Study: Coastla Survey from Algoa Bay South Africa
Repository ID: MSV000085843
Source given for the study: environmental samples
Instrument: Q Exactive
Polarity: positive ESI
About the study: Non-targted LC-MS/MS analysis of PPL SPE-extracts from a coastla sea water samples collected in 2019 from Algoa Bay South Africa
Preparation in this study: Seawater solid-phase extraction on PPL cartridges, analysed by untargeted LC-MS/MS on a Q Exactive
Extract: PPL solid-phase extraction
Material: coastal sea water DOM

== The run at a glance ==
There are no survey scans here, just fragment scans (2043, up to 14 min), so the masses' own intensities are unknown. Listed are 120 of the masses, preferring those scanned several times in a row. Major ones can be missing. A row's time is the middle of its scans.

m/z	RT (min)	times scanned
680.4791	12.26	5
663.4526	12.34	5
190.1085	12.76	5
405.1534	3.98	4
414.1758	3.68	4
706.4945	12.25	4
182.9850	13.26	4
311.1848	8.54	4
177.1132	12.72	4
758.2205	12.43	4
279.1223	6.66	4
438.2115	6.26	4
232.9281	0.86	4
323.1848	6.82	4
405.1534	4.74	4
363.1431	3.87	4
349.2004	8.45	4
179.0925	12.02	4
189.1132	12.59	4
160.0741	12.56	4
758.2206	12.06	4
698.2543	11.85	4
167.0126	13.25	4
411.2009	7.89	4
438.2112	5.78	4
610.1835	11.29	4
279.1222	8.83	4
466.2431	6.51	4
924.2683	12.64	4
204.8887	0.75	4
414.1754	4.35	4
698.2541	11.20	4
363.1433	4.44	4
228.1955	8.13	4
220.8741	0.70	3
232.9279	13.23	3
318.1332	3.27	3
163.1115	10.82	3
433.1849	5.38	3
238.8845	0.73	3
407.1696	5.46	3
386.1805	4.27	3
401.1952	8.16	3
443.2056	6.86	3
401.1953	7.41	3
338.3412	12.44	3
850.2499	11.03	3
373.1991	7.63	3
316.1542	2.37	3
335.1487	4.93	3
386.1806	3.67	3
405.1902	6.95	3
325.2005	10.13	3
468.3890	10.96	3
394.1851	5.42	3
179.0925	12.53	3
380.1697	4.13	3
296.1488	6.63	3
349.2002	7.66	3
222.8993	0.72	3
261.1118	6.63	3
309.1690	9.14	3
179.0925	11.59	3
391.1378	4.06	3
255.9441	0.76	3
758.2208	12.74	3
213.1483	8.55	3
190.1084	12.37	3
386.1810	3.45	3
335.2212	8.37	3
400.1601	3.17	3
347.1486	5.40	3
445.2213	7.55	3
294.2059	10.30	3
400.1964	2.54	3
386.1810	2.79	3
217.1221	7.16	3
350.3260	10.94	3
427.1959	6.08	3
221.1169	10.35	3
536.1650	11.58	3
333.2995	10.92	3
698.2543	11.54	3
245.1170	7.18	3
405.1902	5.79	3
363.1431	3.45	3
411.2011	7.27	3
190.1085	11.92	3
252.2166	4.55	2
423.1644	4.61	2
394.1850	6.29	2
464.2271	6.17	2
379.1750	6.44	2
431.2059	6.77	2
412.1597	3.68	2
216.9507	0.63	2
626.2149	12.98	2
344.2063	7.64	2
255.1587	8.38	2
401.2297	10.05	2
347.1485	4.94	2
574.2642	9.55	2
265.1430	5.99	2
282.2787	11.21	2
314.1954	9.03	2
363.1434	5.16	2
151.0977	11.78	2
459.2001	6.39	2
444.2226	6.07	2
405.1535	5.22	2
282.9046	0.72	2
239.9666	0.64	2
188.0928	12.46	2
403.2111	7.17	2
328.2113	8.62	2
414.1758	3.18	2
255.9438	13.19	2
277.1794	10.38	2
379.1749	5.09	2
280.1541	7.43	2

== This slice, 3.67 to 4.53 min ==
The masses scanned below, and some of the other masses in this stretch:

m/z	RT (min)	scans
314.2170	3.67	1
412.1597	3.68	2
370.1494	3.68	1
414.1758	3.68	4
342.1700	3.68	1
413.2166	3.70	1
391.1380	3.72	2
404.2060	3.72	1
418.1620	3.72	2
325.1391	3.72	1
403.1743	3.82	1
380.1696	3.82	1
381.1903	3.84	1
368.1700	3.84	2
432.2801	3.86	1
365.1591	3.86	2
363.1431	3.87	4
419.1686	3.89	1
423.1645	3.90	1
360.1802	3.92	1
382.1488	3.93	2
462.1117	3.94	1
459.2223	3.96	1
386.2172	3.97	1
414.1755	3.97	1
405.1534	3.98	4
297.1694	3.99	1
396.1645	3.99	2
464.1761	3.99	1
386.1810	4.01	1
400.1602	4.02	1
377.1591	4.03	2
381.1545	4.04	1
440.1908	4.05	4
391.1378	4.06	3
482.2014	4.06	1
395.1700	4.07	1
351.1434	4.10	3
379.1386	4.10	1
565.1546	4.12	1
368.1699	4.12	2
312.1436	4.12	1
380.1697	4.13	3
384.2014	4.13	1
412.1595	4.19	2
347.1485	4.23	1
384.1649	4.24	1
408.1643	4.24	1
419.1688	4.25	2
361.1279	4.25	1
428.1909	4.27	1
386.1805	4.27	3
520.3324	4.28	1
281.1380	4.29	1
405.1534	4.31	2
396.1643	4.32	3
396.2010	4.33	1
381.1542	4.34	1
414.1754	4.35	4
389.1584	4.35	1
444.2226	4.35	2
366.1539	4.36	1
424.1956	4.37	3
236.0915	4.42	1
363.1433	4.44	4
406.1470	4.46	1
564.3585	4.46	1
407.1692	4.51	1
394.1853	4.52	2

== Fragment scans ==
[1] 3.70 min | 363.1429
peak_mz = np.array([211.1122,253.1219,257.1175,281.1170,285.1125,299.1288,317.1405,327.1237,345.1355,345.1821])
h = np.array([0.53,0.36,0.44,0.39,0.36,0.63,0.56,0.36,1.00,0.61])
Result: Neutral losses: 2 H2O to 327.1237, CH2O2 + H2O to 299.1288.

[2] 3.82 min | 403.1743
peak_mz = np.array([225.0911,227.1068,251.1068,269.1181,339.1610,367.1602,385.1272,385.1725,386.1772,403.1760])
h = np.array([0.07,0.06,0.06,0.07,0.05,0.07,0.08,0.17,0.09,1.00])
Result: The ion is C22H27O7+. (p = 0.95).
Assigned peaks: 403.1760: precursor | 339.1610: C21H23O4+ (loss of CH2O2 + H2O) | 269.1181: C17H17O3+ | 251.1068: C17H15O2+ | 227.1068: C15H15O2+ | 225.0911: C15H13O2+

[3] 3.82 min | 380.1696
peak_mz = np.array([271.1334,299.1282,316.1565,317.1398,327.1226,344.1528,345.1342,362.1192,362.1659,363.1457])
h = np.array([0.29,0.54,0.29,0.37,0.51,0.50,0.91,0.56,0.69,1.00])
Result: Neutral losses: H2O + NH3 to 345.1342.

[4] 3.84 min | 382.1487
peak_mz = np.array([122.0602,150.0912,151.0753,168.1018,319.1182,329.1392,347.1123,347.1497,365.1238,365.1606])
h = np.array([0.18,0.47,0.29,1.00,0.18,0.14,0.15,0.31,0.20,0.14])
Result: Likely formula C18H23NO8 ([M+H]+, ion C18H24NO8+). (p = 0.83).
Assigned peaks: 365.1238: C18H21O8+ (loss of NH3) | 347.1123: C18H19O7+ (loss of H2O + NH3) | 319.1182: C17H19O6+ (loss of CH5NO2) | 168.1018: C9H14NO2+ | 151.0753: C9H11O2+ | 150.0912: C9H12NO+ | 122.0602: C7H8NO+

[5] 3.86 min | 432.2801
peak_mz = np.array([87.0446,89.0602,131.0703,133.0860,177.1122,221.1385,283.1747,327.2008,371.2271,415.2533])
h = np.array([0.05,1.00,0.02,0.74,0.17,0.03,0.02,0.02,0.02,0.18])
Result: [M+NH4]+ of C18H38O10, probably Nonaethylene glycol, OCCOCCOCCOCCOCCOCCOCCOCCOCCO. (p = 0.88). Class: Organooxygen compounds.
Candidates for C18H38O10 [M+NH4]+, with the chance of each: Nonaethylene glycol, OCCOCCOCCOCCOCCOCCOCCOCCOCCO: 88% | none of these: 12%
Assigned peaks: 177.1122: C8H17O4+ | 89.0602: C4H9O2+ | 87.0446: C4H7O2+

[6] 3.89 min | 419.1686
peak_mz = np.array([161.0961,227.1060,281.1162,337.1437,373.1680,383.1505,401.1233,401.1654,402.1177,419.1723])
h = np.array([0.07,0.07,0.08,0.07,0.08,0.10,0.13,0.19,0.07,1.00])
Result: Low-mass fragments fit 161.0961 C11H13O+.

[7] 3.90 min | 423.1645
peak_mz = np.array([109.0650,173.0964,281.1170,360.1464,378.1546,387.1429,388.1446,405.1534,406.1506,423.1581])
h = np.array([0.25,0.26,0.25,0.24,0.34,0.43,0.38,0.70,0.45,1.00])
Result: Low-mass fragments fit 109.0650 C7H9O+.

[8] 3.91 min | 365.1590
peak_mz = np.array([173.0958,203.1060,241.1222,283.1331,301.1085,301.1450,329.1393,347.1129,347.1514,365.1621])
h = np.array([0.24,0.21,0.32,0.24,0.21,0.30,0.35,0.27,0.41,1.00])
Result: Likely formula C19H24O7 ([M+H]+, ion C19H25O7+). (p = 0.93).
Assigned peaks: 365.1621: precursor | 329.1393: C19H21O5+ (loss of 2 H2O) | 301.1450: C18H21O4+ (loss of CH2O2 + H2O) | 301.1085: C17H17O5+ | 283.1331: C18H19O3+ | 241.1222: C16H17O2+ | 173.0958: C12H13O+

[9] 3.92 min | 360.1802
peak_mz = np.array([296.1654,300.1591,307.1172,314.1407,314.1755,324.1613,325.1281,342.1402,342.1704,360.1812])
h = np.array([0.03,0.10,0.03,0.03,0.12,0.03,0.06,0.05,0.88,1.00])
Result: The ion is C20H26NO5+. (p = 1.00).
Assigned peaks: 360.1812: precursor | 342.1704: C20H24NO4+ (loss of H2O) | 314.1755: C19H24NO3+ (loss of CH2O2)

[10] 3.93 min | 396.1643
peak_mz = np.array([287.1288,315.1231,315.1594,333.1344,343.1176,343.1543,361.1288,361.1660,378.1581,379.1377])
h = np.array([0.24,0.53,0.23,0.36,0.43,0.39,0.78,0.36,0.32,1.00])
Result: Likely formula C19H22O8 ([M+NH4]+, ion C19H26NO8+). (p = 0.93).
Assigned peaks: 361.1288: C19H21O7+ (loss of H2O + NH3) | 343.1176: C19H19O6+ (loss of 2 H2O + NH3) | 333.1344: C18H21O6+ (loss of CH5NO2) | 315.1231: C18H19O5+ | 287.1288: C17H19O4+

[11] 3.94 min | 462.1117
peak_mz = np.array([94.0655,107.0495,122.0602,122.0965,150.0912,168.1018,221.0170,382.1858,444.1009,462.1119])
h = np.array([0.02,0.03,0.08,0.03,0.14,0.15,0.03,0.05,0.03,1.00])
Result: Likely formula C19H28BrNO7 ([M+H]+, ion C19H29BrNO7+). (p = 0.96). Class: Macrolides and analogues.
Candidates for C19H28BrNO7 [M+H]+, with the chance of each: CC1CC(O)(C(C)Br)C(=O)OC2CCN(C)CC=C(COC(=O)C1(C)O)C2=O (in silico): 13% | CC1CC(O)(C(C)O)C(=O)OC2CCN(C)CC=C(COC(=O)C1(C)Br)C2=O (in silico): 4% | none of these: 83%
Assigned peaks: 462.1119: precursor | 382.1858: C19H28NO7+ (loss of HBr) | 221.0170: C8H14BrO2+ | 168.1018: C9H14NO2+ | 150.0912: C9H12NO+ | 122.0965: C8H12N+ | 122.0602: C7H8NO+ | 107.0495: C7H7O+ | 94.0655: C6H8N+

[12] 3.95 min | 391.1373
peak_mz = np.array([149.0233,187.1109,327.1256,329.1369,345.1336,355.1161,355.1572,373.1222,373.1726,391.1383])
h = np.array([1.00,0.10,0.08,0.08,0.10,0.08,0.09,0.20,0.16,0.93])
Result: Tentative composition C20H23O8+. This scan alone may not settle the call. (p = 0.88).
Assigned peaks: 391.1383: precursor | 345.1336: C19H21O6+ (loss of CH2O2) | 149.0233: C8H5O3+

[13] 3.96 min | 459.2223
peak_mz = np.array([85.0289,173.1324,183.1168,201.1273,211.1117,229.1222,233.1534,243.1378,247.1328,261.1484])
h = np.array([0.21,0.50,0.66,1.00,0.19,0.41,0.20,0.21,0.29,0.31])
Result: Likely formula C22H34O10 ([M+H]+, ion C22H35O10+). (p = 0.96). Class: Prenol lipids.
Assigned peaks: 261.1484: C16H21O3+ | 247.1328: C15H19O3+ | 243.1378: C16H19O2+ | 233.1534: C15H21O2+ | 229.1222: C15H17O2+ | 211.1117: C15H15O+ | 201.1273: C14H17O+ | 183.1168: C14H15+ | 173.1324: C13H17+ | 85.0289: C4H5O2+

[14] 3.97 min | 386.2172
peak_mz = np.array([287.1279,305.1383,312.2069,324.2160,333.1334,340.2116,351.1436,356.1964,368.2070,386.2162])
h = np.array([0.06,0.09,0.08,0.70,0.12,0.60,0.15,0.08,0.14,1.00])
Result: Tentative composition C19H32NO7+. The call may need more than this one scan.

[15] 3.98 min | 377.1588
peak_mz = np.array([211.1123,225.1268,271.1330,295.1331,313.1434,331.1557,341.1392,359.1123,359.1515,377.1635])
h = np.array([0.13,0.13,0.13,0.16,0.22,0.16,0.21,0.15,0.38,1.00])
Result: Neutral losses: 2 H2O to 341.1392, CH2O2 to 331.1557, CH2O2 + H2O to 313.1434.

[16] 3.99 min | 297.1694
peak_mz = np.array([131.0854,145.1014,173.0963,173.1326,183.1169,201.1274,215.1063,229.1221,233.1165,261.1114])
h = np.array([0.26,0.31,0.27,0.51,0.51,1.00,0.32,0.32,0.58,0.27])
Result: Likely formula C16H24O5 ([M+H]+, ion C16H25O5+). (p = 0.84).
Assigned peaks: 229.1221: C15H17O2+ | 215.1063: C14H15O2+ | 201.1274: C14H17O+ | 183.1169: C14H15+ | 173.1326: C13H17+ | 131.0854: C10H11+

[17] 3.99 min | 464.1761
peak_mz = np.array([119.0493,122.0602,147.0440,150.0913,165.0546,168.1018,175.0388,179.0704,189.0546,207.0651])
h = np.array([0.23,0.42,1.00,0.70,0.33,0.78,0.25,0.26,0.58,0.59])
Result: Tentative composition C19H30NO12+. (p = 0.82). Class: Prenol lipids.
Assigned peaks: 207.0651: C11H11O4+ | 189.0546: C11H9O3+ | 179.0704: C10H11O3+ | 175.0388: C10H7O3+ | 168.1018: C9H14NO2+ | 165.0546: C9H9O3+ | 150.0913: C9H12NO+ | 147.0440: C9H7O2+ | 119.0493: C8H7O+

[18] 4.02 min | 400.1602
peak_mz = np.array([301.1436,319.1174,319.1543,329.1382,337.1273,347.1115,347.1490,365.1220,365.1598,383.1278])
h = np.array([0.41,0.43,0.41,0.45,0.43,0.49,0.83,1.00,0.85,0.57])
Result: Tentative composition C18H26NO9+. This ion alone may not settle the call.

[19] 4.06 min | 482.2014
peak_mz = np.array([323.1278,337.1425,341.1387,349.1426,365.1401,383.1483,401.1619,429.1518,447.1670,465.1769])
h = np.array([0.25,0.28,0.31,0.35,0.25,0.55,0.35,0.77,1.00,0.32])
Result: Neutral losses: NH3 to 465.1769, H2O + NH3 to 447.1670.

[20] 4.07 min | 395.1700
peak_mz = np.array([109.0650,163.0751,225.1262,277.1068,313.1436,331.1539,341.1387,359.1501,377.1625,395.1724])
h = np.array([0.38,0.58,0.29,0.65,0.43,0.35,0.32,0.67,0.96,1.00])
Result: Tentative composition C20H27O8+. (p = 0.84).
Assigned peaks: 395.1724: precursor | 359.1501: C20H23O6+ (loss of 2 H2O) | 341.1387: C20H21O5+ (loss of 3 H2O) | 331.1539: C19H23O5+ (loss of CH2O2 + H2O) | 313.1436: C19H21O4+ | 277.1068: C15H17O5+ | 163.0751: C10H11O2+ | 109.0650: C7H9O+

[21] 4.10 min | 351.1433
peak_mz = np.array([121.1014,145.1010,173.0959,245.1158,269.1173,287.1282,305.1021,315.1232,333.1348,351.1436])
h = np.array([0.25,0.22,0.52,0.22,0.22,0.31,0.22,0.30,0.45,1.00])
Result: The ion is C18H23O7+. (p = 1.00).
Assigned peaks: 351.1436: precursor | 333.1348: C18H21O6+ (loss of H2O) | 315.1232: C18H19O5+ (loss of 2 H2O) | 305.1021: C16H17O6+ (loss of C2H6O) | 287.1282: C17H19O4+ (loss of CH2O2 + H2O) | 269.1173: C17H17O3+ | 173.0959: C12H13O+ | 121.1014: C9H13+

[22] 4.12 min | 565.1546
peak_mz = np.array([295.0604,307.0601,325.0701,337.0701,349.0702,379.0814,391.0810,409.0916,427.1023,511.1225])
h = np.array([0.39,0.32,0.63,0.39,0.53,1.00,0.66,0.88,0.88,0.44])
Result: The ion is C26H29O14+.

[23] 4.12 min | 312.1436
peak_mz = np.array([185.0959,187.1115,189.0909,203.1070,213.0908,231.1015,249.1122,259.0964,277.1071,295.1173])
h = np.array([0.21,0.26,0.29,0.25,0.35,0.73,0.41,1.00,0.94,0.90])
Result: Likely formula C15H18O6 ([M+NH4]+, ion C15H22NO6+). (p = 1.00).
Assigned peaks: 277.1071: C15H17O5+ (loss of H2O + NH3) | 259.0964: C15H15O4+ (loss of 2 H2O + NH3) | 249.1122: C14H17O4+ (loss of CH5NO2) | 231.1015: C14H15O3+ | 213.0908: C14H13O2+ | 203.1070: C13H15O2+ | 189.0909: C12H13O2+ | 187.1115: C13H15O+ | 185.0959: C13H13O+

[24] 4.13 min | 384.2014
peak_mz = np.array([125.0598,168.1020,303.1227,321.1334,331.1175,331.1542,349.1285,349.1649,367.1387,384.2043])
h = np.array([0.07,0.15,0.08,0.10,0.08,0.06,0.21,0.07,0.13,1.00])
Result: The ion is C19H30NO7+. (p = 1.00).
Assigned peaks: 384.2043: precursor | 349.1649: C19H25O6+ (loss of H2O + NH3) | 331.1542: C19H23O5+ (loss of 2 H2O + NH3) | 321.1334: C17H21O6+ | 303.1227: C17H19O5+ | 168.1020: C9H14NO2+ | 125.0598: C7H9O2+

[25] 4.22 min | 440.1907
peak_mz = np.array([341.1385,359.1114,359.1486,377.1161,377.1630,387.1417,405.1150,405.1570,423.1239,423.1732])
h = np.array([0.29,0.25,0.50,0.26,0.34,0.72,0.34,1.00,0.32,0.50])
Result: The ion is C21H30NO9+. This scan alone may not settle the call.

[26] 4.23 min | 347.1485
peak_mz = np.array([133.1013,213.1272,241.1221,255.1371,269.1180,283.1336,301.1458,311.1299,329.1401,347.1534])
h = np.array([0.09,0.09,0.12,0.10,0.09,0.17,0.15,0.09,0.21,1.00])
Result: Neutral losses: H2O to 329.1401, CH2O2 + H2O to 283.1336.

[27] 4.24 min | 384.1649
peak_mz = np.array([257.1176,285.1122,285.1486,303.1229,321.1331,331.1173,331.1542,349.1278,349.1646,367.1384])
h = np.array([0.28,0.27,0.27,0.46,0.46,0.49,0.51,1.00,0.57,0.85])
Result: Likely formula C18H22O8 ([M+NH4]+, ion C18H26NO8+). (p = 0.96).
Assigned peaks: 331.1173: C18H19O6+ (loss of 2 H2O + NH3) | 321.1331: C17H21O6+ (loss of CH5NO2) | 303.1229: C17H19O5+ | 285.1122: C17H17O4+ | 257.1176: C16H17O3+

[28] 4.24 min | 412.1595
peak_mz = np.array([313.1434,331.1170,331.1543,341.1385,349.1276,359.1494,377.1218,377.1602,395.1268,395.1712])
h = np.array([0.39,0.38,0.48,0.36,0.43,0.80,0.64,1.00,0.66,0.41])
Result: The ion is C19H26NO9+.

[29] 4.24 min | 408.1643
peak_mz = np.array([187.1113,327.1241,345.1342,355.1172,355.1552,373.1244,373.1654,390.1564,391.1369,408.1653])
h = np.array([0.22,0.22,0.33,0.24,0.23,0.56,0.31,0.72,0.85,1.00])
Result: Tentative composition C20H26NO8+. (p = 0.77).
Assigned peaks: 408.1653: precursor | 390.1564: C20H24NO7+ (loss of H2O) | 345.1342: C19H21O6+ (loss of CH5NO2) | 327.1241: C19H19O5+ | 187.1113: C13H15O+

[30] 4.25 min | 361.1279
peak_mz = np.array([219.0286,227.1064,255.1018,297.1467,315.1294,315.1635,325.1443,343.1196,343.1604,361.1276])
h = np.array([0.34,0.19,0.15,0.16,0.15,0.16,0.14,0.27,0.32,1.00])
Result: The ion is C19H21O7+. (p = 0.99).
Assigned peaks: 361.1276: precursor | 255.1018: C16H15O3+ | 227.1064: C15H15O2+ | 219.0286: C11H7O5+

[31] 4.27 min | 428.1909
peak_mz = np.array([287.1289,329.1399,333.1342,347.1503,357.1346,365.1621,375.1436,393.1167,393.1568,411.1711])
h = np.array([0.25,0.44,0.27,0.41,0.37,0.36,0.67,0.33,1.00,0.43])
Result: Likely formula C20H26O9 ([M+NH4]+, ion C20H30NO9+). (p = 0.90).
Assigned peaks: 375.1436: C20H23O7+ (loss of 2 H2O + NH3) | 357.1346: C20H21O6+ | 347.1503: C19H23O6+ | 333.1342: C18H21O6+ | 329.1399: C19H21O5+ | 287.1289: C17H19O4+

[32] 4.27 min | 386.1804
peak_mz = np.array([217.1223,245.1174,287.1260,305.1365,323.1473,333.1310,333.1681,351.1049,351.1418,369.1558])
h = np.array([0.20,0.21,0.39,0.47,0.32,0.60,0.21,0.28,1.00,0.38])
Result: The ion is C18H28NO8+. This scan alone may not settle the call.

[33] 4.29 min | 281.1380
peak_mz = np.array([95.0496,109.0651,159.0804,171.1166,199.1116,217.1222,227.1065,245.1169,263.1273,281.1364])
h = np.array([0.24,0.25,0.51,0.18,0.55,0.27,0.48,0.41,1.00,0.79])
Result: Neutral losses: H2O to 263.1273, 2 H2O to 245.1169, 3 H2O to 227.1065, CH2O2 + H2O to 217.1222. Low-mass fragments fit 159.0804 C11H11O+, 109.0651 C7H9O+, 95.0496 C6H7O+.

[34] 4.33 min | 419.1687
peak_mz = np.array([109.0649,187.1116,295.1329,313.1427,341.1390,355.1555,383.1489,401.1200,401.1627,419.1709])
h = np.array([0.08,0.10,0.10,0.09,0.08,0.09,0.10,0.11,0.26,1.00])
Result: Tentative composition C22H27O8+. May be an in-source fragment. (p = 0.80).
Assigned peaks: 419.1709: precursor | 383.1489: C22H23O6+ (loss of 2 H2O) | 355.1555: C21H23O5+ (loss of CH2O2 + H2O) | 341.1390: C20H21O5+ (loss of C2H6O3) | 295.1329: C19H19O3+ | 187.1116: C13H15O+ | 109.0649: C7H9O+

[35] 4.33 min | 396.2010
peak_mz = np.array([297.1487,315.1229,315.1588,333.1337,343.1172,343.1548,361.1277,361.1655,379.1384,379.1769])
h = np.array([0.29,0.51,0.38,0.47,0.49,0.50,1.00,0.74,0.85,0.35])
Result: Likely formula C20H26O7 ([M+NH4]+, ion C20H30NO7+). (p = 0.96).
Assigned peaks: 379.1769: C20H27O7+ (loss of NH3) | 361.1655: C20H25O6+ (loss of H2O + NH3) | 343.1548: C20H23O5+ (loss of 2 H2O + NH3) | 333.1337: C18H21O6+ | 315.1588: C19H23O4+ | 315.1229: C18H19O5+ | 297.1487: C19H21O3+

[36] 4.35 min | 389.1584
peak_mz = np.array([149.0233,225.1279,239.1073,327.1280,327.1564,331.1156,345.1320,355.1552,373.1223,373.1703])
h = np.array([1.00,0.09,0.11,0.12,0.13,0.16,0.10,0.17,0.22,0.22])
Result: Tentative composition C21H25O7+. This scan alone may not settle the call.

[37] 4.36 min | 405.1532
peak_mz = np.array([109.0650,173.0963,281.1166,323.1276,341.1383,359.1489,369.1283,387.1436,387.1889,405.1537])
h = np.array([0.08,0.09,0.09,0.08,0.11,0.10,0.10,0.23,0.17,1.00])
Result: The ion is C21H25O8+. (p = 0.97).
Assigned peaks: 405.1537: precursor | 387.1436: C21H23O7+ (loss of H2O) | 359.1489: C20H23O6+ (loss of CH2O2) | 341.1383: C20H21O5+ (loss of CH2O2 + H2O) | 323.1276: C20H19O4+ | 173.0963: C12H13O+ | 109.0650: C7H9O+

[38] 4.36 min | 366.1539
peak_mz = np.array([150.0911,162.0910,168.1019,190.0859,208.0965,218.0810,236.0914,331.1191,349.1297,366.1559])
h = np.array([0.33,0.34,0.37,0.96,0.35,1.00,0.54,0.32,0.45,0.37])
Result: Likely formula C18H23NO7 ([M+H]+, ion C18H24NO7+). (p = 0.75).
Assigned peaks: 366.1559: precursor | 349.1297: C18H21O7+ (loss of NH3) | 331.1191: C18H19O6+ (loss of H2O + NH3) | 236.0914: C12H14NO4+ | 218.0810: C12H12NO3+ | 208.0965: C11H14NO3+ | 190.0859: C11H12NO2+ | 168.1019: C9H14NO2+ | 162.0910: C10H12NO+ | 150.0911: C9H12NO+

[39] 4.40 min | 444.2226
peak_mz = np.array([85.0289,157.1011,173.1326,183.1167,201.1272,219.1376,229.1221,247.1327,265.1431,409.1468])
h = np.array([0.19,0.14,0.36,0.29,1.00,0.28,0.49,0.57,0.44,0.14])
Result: Likely formula C21H30O9 ([M+NH4]+, ion C21H34NO9+). (p = 0.99). Class: Prenol lipids.
Assigned peaks: 265.1431: C15H21O4+ | 247.1327: C15H19O3+ | 229.1221: C15H17O2+ | 219.1376: C14H19O2+ | 201.1272: C14H17O+ | 183.1167: C14H15+ | 173.1326: C13H17+ | 157.1011: C12H13+ | 85.0289: C4H5O2+

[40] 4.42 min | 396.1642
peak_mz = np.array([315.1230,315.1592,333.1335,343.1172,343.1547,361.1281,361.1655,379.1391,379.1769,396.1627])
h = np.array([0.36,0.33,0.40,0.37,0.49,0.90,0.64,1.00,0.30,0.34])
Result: The ion is C19H26NO8+. (p = 0.99).
Assigned peaks: 396.1627: precursor | 379.1391: C19H23O8+ (loss of NH3) | 361.1281: C19H21O7+ (loss of H2O + NH3) | 333.1335: C18H21O6+ (loss of CH5NO2) | 315.1230: C18H19O5+

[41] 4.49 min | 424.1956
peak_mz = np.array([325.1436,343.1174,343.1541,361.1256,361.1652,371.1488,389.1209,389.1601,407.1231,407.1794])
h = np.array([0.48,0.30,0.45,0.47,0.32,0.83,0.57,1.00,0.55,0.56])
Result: Likely formula C21H26O8 ([M+NH4]+, ion C21H30NO8+). (p = 0.94).
Assigned peaks: 389.1601: C21H25O7+ (loss of H2O + NH3) | 371.1488: C21H23O6+ (loss of 2 H2O + NH3) | 361.1652: C20H25O6+ (loss of CH5NO2) | 343.1541: C20H23O5+ | 343.1174: C19H19O6+ | 325.1436: C20H21O4+

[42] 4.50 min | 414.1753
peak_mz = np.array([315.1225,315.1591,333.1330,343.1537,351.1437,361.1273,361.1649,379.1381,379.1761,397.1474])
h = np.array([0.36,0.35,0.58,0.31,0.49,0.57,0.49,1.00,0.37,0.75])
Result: Likely formula C19H24O9 ([M+NH4]+, ion C19H28NO9+). (p = 0.94).
Assigned peaks: 351.1437: C18H23O7+ (loss of CH5NO2) | 333.1330: C18H21O6+ | 315.1225: C18H19O5+

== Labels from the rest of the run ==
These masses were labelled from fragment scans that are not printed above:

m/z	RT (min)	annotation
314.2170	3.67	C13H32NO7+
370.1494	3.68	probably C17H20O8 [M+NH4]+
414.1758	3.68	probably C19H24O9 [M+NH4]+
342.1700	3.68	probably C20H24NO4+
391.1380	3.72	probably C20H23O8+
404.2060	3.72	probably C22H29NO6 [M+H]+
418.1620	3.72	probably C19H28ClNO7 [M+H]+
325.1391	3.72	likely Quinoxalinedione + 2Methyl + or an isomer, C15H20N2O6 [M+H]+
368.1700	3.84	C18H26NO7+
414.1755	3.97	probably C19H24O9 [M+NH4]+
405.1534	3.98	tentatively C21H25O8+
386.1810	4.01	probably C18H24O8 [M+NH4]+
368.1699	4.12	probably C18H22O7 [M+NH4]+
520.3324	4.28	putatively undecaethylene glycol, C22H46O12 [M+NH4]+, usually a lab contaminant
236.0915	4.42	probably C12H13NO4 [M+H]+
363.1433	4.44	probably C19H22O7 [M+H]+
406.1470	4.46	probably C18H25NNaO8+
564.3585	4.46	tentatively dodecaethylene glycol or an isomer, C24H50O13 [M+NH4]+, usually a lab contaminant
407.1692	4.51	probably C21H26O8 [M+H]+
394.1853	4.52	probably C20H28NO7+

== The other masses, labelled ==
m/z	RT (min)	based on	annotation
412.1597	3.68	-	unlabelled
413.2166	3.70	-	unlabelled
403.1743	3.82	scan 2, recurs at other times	C22H27O7+ (perhaps background, or a peak's tail)
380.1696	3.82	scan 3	unlabelled
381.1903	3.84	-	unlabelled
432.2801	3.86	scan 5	likely Nonaethylene glycol, C18H38O10 [M+NH4]+, usually a lab contaminant
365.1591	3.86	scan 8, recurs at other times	probably C19H24O7 [M+H]+ (perhaps background, or a peak's tail)
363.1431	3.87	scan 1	unlabelled
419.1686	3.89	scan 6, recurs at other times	unlabelled (perhaps background, or a peak's tail)
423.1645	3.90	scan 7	unlabelled
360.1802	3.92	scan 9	C20H26NO5+
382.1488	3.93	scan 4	probably C18H23NO8 [M+H]+
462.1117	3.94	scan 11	probably C19H28BrNO7 [M+H]+
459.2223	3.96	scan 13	probably C22H34O10 [M+H]+
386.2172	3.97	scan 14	tentatively C19H32NO7+
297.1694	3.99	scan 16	probably C16H24O5 [M+H]+
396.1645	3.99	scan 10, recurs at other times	probably C19H22O8 [M+NH4]+ (perhaps background, or a peak's tail)
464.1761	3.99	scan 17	tentatively C19H30NO12+
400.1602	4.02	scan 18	tentatively C18H26NO9+
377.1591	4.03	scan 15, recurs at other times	unlabelled (perhaps background, or a peak's tail)
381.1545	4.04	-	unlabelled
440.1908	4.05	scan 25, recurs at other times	probably C21H30NO9+ (perhaps background, or a peak's tail)
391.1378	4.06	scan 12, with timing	tentatively C20H23O8+, though it may just be [M+Na]+ of the molecule that gives 386.1810 (C18H24O8)
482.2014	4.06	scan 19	unlabelled
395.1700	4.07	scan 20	tentatively C20H27O8+
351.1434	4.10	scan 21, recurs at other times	C18H23O7+ (perhaps background, or a peak's tail)
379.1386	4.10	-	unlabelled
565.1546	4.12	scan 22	probably C26H29O14+
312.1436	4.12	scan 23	probably C15H18O6 [M+NH4]+
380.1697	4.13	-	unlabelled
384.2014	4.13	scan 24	C19H30NO7+
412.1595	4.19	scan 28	probably C19H26NO9+
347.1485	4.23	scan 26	unlabelled
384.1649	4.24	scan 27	probably C18H22O8 [M+NH4]+
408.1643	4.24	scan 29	tentatively C20H26NO8+
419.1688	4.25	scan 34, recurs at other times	tentatively C22H27O8+ (perhaps background, or a peak's tail)
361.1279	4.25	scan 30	C19H21O7+
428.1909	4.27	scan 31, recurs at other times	probably C20H26O9 [M+NH4]+ (perhaps background, or a peak's tail)
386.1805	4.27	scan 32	probably C18H28NO8+
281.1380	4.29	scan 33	unlabelled
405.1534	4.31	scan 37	C21H25O8+
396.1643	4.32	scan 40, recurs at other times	C19H26NO8+ (perhaps background, or a peak's tail)
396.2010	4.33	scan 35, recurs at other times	probably C20H26O7 [M+NH4]+ (perhaps background, or a peak's tail)
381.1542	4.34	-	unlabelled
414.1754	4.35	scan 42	probably C19H24O9 [M+NH4]+
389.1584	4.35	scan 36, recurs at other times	tentatively C21H25O7+ (perhaps background, or a peak's tail)
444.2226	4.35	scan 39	probably C21H30O9 [M+NH4]+
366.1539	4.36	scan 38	probably C18H23NO7 [M+H]+
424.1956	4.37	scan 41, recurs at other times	probably C21H26O8 [M+NH4]+ (perhaps background, or a peak's tail)